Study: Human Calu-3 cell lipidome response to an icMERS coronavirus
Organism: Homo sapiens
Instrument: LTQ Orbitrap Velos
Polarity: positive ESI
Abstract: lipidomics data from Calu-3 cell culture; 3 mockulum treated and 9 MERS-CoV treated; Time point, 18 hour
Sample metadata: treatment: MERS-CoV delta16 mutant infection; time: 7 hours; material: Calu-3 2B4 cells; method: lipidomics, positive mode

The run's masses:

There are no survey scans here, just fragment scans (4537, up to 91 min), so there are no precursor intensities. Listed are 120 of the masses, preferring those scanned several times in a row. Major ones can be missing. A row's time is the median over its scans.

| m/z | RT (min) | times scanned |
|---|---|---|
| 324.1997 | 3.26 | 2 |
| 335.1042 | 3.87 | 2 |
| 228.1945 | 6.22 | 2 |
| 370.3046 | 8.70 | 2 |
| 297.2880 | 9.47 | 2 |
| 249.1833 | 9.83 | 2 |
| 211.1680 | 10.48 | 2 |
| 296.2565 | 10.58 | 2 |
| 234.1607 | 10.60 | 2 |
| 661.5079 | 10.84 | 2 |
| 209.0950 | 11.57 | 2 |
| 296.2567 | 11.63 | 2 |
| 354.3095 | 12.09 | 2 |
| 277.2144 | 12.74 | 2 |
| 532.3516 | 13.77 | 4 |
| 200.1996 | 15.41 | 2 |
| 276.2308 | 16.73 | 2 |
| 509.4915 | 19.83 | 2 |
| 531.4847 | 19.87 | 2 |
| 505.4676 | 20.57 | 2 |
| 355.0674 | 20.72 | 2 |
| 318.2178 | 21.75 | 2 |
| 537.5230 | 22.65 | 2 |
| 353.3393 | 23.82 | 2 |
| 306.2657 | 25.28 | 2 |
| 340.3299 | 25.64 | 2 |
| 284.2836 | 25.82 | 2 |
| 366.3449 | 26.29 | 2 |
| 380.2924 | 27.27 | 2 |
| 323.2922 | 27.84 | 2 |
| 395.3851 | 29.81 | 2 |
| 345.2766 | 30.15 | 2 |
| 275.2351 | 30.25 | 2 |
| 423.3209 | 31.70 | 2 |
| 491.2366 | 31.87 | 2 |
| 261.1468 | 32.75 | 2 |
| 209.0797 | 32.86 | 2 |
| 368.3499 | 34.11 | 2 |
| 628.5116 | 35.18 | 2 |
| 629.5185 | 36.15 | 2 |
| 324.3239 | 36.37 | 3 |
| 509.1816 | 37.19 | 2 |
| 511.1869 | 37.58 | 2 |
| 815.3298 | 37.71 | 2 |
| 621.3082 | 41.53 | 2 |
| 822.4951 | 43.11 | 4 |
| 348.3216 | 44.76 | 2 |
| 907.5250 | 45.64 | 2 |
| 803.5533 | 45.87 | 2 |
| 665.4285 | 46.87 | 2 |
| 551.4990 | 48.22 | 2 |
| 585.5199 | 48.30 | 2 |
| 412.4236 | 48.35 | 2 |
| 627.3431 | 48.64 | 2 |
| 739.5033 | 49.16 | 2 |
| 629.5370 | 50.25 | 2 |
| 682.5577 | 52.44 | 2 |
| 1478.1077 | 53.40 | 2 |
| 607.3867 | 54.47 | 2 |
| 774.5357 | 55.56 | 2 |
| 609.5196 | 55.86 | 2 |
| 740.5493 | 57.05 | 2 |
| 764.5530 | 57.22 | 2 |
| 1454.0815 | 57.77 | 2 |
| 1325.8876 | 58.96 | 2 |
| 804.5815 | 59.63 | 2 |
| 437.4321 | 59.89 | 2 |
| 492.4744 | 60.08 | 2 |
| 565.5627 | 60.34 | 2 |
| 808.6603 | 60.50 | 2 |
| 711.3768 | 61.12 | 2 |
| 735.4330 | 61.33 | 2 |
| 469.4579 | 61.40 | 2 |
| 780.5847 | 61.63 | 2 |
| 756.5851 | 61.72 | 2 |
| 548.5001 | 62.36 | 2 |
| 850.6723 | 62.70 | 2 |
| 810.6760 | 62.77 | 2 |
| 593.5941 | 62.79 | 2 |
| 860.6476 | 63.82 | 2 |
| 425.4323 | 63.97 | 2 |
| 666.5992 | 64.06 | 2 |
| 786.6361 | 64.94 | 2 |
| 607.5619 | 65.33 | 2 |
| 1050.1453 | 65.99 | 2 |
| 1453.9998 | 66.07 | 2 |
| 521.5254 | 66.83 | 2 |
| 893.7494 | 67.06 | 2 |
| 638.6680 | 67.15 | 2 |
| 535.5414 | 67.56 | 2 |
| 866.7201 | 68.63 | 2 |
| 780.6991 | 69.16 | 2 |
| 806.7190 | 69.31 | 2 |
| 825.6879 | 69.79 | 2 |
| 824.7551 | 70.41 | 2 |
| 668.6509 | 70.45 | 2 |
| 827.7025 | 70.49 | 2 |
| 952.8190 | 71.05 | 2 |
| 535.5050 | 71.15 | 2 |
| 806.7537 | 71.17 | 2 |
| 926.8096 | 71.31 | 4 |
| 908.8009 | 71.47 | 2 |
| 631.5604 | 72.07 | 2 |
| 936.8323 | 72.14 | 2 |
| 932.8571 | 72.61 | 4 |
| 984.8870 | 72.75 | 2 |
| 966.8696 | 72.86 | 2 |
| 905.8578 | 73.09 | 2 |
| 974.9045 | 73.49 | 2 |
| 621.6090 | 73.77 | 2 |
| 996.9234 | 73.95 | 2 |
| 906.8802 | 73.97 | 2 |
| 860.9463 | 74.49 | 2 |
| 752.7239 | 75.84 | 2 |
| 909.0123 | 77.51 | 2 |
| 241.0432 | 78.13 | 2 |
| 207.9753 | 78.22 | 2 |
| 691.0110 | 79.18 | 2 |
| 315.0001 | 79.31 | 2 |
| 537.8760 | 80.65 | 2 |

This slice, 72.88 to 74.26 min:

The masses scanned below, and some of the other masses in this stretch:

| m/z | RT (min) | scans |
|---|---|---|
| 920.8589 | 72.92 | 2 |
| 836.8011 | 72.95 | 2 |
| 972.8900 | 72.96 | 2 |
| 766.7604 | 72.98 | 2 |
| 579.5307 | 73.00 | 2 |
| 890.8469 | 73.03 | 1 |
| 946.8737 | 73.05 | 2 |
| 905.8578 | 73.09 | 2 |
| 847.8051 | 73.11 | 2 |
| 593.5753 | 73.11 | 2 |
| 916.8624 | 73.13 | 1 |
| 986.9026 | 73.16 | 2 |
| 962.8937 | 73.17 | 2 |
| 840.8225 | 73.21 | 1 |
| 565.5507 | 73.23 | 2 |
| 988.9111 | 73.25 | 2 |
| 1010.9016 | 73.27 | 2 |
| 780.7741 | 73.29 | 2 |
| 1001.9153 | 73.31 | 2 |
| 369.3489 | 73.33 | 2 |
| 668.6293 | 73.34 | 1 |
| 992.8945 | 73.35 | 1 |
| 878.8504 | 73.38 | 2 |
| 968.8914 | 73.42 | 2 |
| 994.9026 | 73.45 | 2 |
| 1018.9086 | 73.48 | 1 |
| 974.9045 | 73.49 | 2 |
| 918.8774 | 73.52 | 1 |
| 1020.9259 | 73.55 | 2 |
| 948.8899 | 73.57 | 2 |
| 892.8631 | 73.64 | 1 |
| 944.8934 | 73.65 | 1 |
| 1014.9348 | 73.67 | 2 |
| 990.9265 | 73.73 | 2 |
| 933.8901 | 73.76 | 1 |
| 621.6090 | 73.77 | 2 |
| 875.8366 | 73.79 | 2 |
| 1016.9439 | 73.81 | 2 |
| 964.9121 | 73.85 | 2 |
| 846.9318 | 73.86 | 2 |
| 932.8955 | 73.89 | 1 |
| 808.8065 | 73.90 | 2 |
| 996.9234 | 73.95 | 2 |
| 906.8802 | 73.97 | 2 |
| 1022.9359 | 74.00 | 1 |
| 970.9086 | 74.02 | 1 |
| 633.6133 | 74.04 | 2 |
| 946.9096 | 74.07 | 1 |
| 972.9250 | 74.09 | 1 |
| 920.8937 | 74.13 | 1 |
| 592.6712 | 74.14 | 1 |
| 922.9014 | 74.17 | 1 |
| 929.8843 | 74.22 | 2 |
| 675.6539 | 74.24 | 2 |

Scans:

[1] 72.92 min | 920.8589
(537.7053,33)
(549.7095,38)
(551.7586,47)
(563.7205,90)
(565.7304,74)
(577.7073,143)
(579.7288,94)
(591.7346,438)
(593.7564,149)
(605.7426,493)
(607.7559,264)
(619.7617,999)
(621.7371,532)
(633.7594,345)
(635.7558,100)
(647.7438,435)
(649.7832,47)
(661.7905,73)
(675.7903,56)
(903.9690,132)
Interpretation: Tentative composition C58H114NO6+.

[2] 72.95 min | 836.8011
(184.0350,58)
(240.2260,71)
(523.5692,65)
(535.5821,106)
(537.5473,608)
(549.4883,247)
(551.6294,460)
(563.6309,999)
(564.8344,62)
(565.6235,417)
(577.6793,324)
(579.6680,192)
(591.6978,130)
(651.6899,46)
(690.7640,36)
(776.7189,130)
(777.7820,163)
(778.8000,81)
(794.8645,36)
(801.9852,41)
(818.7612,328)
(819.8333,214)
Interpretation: Tentative composition C53H106NO5+.

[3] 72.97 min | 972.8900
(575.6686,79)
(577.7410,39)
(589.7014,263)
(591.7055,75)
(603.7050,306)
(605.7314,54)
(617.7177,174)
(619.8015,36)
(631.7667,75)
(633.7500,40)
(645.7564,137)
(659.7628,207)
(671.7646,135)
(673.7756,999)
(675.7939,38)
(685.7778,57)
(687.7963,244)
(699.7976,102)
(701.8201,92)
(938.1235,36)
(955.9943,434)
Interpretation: Tentative composition C62H118NO6+.

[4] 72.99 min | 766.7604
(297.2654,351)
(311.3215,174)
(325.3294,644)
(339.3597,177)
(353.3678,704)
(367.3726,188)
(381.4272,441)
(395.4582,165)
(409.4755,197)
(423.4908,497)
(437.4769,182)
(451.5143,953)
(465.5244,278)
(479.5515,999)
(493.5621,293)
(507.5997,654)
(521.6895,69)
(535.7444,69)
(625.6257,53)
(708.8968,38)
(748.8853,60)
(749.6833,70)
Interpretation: Tentative composition C49H100NO4+.

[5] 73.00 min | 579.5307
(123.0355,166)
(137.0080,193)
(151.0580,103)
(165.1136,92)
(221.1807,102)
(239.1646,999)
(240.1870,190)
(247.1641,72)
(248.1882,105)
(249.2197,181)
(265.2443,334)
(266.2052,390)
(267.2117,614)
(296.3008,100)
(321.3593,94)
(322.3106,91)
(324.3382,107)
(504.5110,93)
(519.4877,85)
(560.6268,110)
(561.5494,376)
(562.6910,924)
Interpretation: Composition C37H71O4+; not identified further. A better scan would help confirm this.

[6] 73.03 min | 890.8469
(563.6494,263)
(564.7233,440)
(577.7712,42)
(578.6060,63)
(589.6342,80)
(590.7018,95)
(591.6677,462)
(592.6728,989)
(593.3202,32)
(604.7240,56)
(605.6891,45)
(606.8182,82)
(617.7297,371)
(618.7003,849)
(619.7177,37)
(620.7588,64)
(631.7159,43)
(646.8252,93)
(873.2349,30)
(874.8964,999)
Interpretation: Tentative composition C57H112NO5+. (p = 0.58).
Peaks: 563.6494 C40H83+; 592.6728 C41H86N+

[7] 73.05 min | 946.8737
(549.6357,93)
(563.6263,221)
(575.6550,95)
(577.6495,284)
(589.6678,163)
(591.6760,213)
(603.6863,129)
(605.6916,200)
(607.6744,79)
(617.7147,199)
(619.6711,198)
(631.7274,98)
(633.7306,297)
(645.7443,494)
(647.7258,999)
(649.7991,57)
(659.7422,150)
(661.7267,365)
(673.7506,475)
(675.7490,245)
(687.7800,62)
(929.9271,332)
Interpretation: Tentative composition C60H116NO6+. A better scan would help confirm this.

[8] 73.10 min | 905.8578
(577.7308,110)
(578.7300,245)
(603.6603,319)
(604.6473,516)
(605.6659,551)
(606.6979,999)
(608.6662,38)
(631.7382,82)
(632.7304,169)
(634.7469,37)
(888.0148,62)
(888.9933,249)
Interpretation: Tentative composition C57H113N2O5+. A better scan would help confirm this.

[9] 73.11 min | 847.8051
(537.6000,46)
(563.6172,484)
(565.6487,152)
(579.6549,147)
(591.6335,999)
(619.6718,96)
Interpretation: Tentative composition C55H107O5+. A better scan would help confirm this.

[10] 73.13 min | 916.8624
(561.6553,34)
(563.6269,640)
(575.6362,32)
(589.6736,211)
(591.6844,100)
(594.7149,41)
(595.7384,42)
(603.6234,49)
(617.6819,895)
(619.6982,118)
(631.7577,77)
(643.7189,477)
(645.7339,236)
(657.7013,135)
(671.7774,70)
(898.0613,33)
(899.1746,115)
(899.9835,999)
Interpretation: Tentative composition C59H114NO5+. A better scan would help confirm this.

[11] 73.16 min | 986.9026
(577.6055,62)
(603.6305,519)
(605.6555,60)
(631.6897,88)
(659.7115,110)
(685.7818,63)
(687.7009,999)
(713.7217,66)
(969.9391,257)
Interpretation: Tentative composition C63H120NO6+. (p = 0.61).
Peaks: 605.6555 C42H85O+; 687.7009 C47H91O2+

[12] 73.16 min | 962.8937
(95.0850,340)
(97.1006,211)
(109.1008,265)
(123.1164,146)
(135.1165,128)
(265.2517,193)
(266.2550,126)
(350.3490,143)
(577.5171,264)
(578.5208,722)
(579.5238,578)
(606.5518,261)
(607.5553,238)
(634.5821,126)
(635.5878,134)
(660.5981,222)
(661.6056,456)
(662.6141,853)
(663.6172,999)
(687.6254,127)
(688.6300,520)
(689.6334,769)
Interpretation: Tentative composition C61H118NO6+. The selected precursor is its M+2 isotope peak.

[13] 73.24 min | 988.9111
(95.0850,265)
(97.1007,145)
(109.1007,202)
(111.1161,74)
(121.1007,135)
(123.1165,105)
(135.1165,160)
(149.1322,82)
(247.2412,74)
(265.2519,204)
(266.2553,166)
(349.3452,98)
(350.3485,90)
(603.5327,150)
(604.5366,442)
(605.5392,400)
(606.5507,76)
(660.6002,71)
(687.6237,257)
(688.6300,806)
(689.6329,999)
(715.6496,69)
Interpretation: Tentative composition C63H120NO6+. The selected precursor is its M+2 isotope peak.

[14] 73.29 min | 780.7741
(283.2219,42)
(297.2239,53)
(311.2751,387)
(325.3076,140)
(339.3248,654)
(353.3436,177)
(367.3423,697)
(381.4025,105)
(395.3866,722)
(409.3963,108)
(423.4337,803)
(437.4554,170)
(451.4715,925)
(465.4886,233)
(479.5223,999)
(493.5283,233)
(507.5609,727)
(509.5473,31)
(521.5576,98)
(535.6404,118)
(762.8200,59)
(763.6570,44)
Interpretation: Tentative composition C50H102NO4+. A better scan would help confirm this.

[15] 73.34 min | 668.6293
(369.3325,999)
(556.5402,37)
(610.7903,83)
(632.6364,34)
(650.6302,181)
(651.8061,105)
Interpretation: Tentative composition C45H82NO2+. A better scan would help confirm this. Much of the strong signal is not assigned to this ion.

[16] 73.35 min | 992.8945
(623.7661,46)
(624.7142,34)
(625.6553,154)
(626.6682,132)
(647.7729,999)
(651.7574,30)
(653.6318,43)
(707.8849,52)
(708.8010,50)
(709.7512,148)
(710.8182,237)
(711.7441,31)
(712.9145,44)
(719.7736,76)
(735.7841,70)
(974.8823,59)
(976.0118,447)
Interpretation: Tentative composition C65H118NO5+. A better scan would help confirm this.

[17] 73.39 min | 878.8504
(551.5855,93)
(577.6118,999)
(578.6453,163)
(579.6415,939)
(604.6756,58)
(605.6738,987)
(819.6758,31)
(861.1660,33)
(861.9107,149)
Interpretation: Tentative composition C56H112NO5+. A better scan would help confirm this. (p = 0.69).
Peaks: 579.6415 C40H83O+; 604.6756 C42H86N+

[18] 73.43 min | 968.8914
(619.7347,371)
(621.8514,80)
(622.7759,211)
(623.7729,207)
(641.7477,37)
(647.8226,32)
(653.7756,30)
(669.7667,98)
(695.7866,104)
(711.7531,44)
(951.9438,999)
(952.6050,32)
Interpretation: Tentative composition C63H118NO5+. A better scan would help confirm this.

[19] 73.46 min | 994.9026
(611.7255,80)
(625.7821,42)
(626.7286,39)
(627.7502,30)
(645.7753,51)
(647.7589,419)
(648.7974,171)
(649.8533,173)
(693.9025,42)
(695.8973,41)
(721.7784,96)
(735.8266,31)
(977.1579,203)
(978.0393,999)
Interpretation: Tentative composition C65H118NO5+. The selected precursor is its M+2 isotope peak.

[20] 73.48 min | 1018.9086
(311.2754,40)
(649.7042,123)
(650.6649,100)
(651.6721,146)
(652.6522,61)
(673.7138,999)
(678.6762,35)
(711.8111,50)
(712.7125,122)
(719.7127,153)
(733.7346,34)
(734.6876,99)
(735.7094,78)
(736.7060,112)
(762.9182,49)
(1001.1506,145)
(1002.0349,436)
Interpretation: Tentative composition C67H120NO5+. A better scan would help confirm this.

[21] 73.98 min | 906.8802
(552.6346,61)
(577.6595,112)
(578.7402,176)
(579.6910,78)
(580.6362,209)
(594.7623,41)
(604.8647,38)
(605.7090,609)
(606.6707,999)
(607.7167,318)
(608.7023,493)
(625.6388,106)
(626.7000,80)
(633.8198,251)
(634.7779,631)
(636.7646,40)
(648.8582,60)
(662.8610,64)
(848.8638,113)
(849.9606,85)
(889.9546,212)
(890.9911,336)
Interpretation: Tentative composition C58H116NO5+. A better scan would help confirm this.

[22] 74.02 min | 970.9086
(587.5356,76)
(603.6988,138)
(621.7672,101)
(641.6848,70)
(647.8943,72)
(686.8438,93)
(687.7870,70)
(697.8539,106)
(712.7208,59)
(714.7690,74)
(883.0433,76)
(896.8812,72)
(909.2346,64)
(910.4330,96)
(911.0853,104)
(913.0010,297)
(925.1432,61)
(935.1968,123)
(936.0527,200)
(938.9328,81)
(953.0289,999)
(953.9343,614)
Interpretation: Tentative composition C63H120NO5+. A better scan would help confirm this.

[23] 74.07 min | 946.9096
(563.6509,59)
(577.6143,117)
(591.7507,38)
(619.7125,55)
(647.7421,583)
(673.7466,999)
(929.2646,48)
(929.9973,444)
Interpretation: Tentative composition C61H120NO5+. A better scan would help confirm this. (p = 0.70).
Peaks: 647.7421 C46H95+

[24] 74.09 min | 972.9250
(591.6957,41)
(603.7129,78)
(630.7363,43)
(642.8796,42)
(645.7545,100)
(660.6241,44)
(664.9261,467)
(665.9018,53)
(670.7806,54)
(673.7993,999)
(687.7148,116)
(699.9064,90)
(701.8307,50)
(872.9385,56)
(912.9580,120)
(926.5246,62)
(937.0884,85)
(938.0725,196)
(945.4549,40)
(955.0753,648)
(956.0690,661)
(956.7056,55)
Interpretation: Tentative composition C63H122NO5+. A better scan would help confirm this.

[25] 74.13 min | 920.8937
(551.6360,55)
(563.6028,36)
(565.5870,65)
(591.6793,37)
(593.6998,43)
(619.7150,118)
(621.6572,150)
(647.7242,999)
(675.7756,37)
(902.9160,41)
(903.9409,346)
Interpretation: Tentative composition C59H118NO5+. A better scan would help confirm this.

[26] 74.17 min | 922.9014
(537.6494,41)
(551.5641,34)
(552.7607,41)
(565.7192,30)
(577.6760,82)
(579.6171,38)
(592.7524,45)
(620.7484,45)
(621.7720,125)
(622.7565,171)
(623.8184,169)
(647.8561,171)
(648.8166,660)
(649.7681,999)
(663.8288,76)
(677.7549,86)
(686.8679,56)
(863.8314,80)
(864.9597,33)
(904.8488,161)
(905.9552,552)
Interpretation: Tentative composition C59H118NO5+. The selected precursor is its M+2 isotope peak.

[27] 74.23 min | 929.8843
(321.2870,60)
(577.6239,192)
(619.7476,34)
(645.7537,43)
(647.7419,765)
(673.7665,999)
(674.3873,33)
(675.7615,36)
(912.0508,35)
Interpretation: Tentative composition C61H117O5+. A better scan would help confirm this.

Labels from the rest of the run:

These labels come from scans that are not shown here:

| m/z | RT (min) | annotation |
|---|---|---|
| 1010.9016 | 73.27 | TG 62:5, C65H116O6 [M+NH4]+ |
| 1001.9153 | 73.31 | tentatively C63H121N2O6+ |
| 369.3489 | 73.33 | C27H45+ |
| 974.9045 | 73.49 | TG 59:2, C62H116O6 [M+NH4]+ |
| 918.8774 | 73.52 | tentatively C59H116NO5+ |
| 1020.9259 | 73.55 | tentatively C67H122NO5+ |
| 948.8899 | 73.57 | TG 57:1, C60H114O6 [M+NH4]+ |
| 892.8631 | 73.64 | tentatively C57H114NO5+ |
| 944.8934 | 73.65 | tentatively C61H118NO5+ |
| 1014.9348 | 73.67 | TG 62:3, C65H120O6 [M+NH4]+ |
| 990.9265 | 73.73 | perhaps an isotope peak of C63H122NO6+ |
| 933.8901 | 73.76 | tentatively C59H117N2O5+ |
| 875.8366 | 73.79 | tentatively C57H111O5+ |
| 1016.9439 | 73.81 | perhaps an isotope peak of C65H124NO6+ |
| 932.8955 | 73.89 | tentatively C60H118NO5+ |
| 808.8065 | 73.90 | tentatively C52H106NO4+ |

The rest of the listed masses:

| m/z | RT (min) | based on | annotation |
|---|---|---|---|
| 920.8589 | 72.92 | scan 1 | tentatively C58H114NO6+ |
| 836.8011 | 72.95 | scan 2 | tentatively C53H106NO5+ |
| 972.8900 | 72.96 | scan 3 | tentatively C62H118NO6+ |
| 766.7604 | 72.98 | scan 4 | tentatively C49H100NO4+ |
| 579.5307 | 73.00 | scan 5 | probably C37H71O4+ |
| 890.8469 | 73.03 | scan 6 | tentatively C57H112NO5+ |
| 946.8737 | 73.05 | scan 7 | tentatively C60H116NO6+ |
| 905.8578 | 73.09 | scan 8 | tentatively C57H113N2O5+ |
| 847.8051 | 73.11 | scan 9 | tentatively C55H107O5+ |
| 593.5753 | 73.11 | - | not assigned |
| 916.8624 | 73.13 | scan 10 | tentatively C59H114NO5+ |
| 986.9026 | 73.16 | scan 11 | tentatively C63H120NO6+ |
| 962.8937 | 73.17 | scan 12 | perhaps an isotope peak of C61H118NO6+ |
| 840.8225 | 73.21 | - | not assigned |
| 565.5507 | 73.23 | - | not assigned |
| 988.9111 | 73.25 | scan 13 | perhaps an isotope peak of C63H120NO6+ |
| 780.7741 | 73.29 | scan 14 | tentatively C50H102NO4+ |
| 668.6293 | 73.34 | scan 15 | tentatively C45H82NO2+ (the spectrum may be mixed) |
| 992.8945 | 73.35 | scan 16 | tentatively C65H118NO5+ |
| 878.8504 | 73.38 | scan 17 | tentatively C56H112NO5+ |
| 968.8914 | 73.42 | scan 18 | tentatively C63H118NO5+ |
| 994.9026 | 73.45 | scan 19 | perhaps an isotope peak of C65H118NO5+ |
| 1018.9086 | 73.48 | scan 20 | tentatively C67H120NO5+ |
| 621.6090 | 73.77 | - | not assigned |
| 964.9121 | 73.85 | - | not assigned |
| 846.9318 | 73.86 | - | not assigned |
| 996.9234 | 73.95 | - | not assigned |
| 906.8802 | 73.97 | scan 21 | tentatively C58H116NO5+ |
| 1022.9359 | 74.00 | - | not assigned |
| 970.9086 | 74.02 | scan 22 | tentatively C63H120NO5+ |
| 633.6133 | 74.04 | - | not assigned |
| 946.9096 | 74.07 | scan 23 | tentatively C61H120NO5+ |
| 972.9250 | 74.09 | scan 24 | tentatively C63H122NO5+ |
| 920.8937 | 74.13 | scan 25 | tentatively C59H118NO5+ |
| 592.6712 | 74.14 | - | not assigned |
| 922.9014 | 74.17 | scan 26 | perhaps an isotope peak of C59H118NO5+ |
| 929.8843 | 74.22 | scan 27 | tentatively C61H117O5+ |
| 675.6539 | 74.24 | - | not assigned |